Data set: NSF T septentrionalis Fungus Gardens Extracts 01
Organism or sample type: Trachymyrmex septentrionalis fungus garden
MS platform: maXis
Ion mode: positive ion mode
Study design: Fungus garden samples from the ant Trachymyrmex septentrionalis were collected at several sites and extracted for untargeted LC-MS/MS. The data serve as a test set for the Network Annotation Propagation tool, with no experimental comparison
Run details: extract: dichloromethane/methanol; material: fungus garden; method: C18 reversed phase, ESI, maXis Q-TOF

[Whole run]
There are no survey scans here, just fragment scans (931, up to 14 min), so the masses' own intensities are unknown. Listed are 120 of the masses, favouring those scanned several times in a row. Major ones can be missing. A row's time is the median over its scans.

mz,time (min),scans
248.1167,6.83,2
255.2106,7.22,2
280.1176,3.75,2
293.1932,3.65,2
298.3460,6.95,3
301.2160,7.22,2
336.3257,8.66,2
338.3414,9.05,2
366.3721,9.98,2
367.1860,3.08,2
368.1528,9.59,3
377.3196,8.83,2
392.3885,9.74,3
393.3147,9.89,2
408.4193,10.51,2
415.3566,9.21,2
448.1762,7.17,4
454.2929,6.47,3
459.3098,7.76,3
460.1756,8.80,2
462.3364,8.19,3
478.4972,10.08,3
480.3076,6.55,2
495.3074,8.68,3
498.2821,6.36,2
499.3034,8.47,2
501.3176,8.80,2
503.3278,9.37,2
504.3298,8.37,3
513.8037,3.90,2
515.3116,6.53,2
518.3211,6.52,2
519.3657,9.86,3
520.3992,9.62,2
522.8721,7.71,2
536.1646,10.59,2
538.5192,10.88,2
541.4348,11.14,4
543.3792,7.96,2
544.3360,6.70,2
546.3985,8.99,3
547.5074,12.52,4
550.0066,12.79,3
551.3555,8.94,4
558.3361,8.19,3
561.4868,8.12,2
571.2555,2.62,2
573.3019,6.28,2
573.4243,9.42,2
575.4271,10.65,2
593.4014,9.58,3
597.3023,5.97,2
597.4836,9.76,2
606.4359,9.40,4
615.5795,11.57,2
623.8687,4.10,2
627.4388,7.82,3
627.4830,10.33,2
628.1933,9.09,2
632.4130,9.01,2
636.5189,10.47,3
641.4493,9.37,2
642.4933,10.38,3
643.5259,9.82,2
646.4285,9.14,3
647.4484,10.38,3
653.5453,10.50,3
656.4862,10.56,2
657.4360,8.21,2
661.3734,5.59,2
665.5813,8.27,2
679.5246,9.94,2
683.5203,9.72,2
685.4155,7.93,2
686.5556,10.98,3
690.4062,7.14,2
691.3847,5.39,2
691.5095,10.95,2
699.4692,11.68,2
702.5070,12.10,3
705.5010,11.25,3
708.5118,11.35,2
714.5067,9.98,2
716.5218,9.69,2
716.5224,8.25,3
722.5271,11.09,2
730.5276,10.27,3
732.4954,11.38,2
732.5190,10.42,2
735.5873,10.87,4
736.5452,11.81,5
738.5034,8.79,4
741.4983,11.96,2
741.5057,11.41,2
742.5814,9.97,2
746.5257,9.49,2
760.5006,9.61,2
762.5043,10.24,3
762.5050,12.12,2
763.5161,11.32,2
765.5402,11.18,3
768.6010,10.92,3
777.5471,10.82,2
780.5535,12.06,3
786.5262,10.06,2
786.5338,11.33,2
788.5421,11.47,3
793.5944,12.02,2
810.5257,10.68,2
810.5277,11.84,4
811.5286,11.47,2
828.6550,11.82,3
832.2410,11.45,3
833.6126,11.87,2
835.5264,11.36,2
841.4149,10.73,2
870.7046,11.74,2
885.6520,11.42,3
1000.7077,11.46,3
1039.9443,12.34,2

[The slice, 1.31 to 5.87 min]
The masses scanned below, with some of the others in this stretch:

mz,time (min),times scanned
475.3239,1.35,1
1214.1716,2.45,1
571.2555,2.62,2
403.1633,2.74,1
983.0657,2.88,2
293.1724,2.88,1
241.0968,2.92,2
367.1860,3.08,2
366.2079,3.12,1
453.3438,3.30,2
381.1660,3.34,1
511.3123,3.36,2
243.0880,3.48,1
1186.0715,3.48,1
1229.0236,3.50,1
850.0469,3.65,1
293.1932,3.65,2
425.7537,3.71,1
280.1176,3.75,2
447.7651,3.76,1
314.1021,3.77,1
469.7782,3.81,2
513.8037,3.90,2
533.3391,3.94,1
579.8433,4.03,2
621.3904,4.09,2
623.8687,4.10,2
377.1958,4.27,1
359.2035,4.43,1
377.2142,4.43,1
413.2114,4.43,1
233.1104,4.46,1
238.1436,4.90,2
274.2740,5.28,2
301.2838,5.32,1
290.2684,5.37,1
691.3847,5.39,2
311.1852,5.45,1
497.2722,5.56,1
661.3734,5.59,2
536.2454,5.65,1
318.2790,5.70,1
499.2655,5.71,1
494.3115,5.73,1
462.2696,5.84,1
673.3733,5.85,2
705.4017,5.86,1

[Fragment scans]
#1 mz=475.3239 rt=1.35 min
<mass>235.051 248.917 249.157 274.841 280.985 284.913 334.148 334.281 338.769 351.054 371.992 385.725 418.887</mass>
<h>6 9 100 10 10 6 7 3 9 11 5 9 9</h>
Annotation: Tentative composition C24H44N4NaO4+. Another ion of the same compound would help confirm this.
Assigned peaks: 249.157 C12H22N2NaO2+

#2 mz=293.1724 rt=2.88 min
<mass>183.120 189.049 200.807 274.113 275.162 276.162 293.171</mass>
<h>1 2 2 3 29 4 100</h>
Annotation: C15H26NaO4+; most likely C15H26O4 as [M+Na]+. No structure assigned. Class: Prenol lipids. This scan alone may not settle the call.
Assigned peaks: 293.171 precursor | 275.162 C15H24NaO3+

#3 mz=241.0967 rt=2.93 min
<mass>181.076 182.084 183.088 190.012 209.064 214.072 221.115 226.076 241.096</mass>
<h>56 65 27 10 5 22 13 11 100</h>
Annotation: C14H13N2O2+; most likely C14H12N2O2 as [M+H]+. No structure assigned.
Assigned peaks: 241.096 precursor | 182.084 C12H10N2+• | 181.076 C12H9N2+
Possible structures for C14H12N2O2 [M+H]+ (probability): methyl 1-methyl-9H-pyrido[3,4-b]indole-7-carboxylate, COC(=O)c1ccc2c(c1)[nH]c1c(C)nccc12: 0.16 | other: 0.84

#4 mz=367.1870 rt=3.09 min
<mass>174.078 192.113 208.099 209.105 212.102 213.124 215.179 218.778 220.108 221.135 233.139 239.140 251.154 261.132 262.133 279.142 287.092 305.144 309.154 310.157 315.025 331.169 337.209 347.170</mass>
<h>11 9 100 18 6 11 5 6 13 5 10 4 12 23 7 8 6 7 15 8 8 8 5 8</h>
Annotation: Tentative composition C18H27N2O6+. This scan alone may not settle the call.

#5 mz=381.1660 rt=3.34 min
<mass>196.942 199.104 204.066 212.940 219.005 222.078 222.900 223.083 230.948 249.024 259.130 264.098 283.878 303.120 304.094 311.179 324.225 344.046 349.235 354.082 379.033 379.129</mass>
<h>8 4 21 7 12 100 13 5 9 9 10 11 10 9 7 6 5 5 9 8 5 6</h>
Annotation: Tentative composition C18H25N2O7+. This scan alone may not settle the call.

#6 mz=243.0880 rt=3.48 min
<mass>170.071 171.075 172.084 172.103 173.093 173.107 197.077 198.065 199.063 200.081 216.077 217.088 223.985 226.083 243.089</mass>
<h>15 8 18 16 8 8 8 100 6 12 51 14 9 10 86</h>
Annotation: The ion is C12H11N4O2+. This scan alone may not settle the call.

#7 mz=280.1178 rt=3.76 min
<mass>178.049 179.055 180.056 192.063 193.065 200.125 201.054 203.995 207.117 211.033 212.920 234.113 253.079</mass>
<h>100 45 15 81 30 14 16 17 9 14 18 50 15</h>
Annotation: The ion is C14H18NO5+. This scan alone may not settle the call.

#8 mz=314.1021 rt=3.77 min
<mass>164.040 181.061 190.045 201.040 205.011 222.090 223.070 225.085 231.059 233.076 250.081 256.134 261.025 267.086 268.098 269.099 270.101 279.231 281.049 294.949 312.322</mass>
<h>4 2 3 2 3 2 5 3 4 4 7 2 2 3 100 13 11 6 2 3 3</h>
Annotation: Tentative composition C17H16NO5+. This scan alone may not settle the call.

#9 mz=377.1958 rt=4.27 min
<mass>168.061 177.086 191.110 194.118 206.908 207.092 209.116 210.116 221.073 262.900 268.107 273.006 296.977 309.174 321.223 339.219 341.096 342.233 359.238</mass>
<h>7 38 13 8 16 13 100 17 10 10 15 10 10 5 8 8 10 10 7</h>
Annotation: C21H29O6+; most likely C21H28O6 as [M+H]+. No structure assigned. Some main peaks are unassigned, so the spectrum may be mixed.

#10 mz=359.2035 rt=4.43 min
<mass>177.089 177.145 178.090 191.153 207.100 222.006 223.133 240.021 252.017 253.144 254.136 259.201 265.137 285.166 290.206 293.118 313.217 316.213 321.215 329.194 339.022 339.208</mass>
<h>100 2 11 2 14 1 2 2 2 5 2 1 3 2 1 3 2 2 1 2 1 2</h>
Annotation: [M+H-H2O]+ of C14H28N6O6; best candidate, uncertain: COCN(CO)c1nc(N(COC)COC)nc(N(COC)COC)n1. Another ion of the same compound would help confirm this.
Assigned peaks: 207.100 C10H13N3O2+• | 177.089 C9H11N3O+•

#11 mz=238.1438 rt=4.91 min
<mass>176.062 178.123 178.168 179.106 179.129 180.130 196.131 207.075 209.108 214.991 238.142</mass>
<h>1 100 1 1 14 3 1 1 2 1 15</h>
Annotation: C13H20NO3+; most likely C13H19NO3 as [M+H]+. No structure assigned. This scan alone may not settle the call.
Assigned peaks: 238.142 precursor | 178.123 C11H16NO+

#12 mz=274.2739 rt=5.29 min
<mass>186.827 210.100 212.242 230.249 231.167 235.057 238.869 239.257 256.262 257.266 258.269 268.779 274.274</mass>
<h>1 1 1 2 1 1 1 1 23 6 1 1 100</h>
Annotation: C16H36NO2+; most likely C16H35NO2 as [M+H]+. No structure assigned. This scan alone may not settle the call.
Assigned peaks: 274.274 precursor | 256.262 C16H34NO+
Possible structures for C16H35NO2 [M+H]+ (probability): Lauryldiethanolamine, CCCCCCCCCCCCN(CCO)CCO: 0.16 | other: 0.84

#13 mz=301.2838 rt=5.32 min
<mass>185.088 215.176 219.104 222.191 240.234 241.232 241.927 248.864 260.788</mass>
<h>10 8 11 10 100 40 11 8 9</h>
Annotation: Tentative composition C17H37N2O2+. This scan alone may not settle the call.

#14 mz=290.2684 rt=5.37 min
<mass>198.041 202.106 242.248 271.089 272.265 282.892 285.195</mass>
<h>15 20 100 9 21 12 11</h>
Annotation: Tentative composition C16H36NO3+.
Assigned peaks: 242.248 C15H32NO+

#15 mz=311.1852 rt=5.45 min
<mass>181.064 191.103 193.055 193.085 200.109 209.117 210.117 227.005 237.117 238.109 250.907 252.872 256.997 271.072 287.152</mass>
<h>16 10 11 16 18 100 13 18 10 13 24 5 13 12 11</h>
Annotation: The ion is C17H27O5+. This scan alone may not settle the call. Some main peaks are unassigned, so the spectrum may be mixed.

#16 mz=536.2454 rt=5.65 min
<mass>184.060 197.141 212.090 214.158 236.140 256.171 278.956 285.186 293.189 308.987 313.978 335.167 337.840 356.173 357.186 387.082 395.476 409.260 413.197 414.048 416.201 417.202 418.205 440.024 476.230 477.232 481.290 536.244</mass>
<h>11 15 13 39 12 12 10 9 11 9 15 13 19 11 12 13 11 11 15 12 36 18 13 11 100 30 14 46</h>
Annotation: Tentative composition C25H39NNaO10+. This scan alone may not settle the call.
Assigned peaks: 536.244 precursor | 476.230 C25H34NO8+ | 418.205 C17H33NNaO9+ | 413.197 C24H29O6+ | 409.260 C23H37O6+ | 335.167 C13H28NaO8+ | 293.189 C21H25O+ | 256.171 C17H22NO+ | 236.140 C15H19NNa+ | 212.090 C8H15NNaO4+ | 184.060 C8H10NO4+

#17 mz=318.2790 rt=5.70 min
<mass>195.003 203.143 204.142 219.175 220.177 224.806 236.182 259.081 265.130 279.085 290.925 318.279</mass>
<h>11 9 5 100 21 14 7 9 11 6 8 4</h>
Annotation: The ion is C21H36NO+. This scan alone may not settle the call.
Assigned peaks: 318.279 precursor | 219.175 C15H23O+ | 203.143 C14H19O+

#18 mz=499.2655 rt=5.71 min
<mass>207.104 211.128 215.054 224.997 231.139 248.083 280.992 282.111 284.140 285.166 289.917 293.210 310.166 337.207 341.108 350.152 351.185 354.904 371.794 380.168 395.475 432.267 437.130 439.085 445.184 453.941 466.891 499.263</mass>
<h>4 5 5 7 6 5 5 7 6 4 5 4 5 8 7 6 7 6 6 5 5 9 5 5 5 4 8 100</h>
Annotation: Tentative composition C27H40NaO7+. Another ion of the same compound would help confirm this.

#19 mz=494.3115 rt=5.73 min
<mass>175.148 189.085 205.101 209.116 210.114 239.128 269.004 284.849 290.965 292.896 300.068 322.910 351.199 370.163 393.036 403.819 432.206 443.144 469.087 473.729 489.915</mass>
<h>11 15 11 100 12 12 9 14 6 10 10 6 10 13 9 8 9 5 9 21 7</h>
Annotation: Tentative composition C27H44NO7+.
Assigned peaks: 239.128 C13H19O4+ | 209.116 C12H17O3+ | 205.101 C16H13+ | 175.148 C13H19+

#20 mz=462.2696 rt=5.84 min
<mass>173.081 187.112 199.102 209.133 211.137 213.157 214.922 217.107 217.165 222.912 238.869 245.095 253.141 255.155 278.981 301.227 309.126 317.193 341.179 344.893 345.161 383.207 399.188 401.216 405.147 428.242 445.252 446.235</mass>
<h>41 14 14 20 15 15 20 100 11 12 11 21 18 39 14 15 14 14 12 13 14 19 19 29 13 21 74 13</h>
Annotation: The ion is C22H40NO9+. This scan alone may not settle the call.

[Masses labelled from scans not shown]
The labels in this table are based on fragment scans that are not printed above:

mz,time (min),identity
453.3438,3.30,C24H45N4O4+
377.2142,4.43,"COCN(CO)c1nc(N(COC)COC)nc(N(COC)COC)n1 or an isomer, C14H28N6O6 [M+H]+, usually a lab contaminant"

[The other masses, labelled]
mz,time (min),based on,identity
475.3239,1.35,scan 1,tentatively C24H44N4NaO4+
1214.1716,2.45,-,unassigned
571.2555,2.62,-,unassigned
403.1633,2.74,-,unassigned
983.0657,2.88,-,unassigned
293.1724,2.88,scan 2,probably C15H26O4 [M+Na]+
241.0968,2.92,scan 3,probably C14H12N2O2 [M+H]+
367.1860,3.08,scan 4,tentatively C18H27N2O6+
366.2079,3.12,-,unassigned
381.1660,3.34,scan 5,tentatively C18H25N2O7+
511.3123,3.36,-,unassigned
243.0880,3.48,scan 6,probably C12H11N4O2+
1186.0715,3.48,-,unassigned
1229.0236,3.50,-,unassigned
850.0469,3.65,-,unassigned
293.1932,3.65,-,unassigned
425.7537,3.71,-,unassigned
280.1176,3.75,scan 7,probably C14H18NO5+
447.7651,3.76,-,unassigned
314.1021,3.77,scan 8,tentatively C17H16NO5+
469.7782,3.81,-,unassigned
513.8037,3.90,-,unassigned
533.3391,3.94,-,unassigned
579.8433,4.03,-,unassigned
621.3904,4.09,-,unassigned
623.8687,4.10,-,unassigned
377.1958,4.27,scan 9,probably C21H28O6 [M+H]+ (the spectrum may be mixed)
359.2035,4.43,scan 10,"tentatively COCN(CO)c1nc(N(COC)COC)nc(N(COC)COC)n1, C14H28N6O6 [M+H-H2O]+, usually a lab contaminant"
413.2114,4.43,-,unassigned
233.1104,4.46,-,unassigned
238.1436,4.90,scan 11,probably C13H19NO3 [M+H]+
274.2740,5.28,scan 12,probably C16H35NO2 [M+H]+
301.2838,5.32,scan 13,tentatively C17H37N2O2+
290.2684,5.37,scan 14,tentatively C16H36NO3+
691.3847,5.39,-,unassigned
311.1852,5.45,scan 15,probably C17H27O5+ (the spectrum may be mixed)
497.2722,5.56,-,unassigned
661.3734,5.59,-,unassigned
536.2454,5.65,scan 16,tentatively C25H39NNaO10+
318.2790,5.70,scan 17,probably C21H36NO+
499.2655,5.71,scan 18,tentatively C27H40NaO7+
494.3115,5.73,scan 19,tentatively C27H44NO7+
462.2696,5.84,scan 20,probably C22H40NO9+
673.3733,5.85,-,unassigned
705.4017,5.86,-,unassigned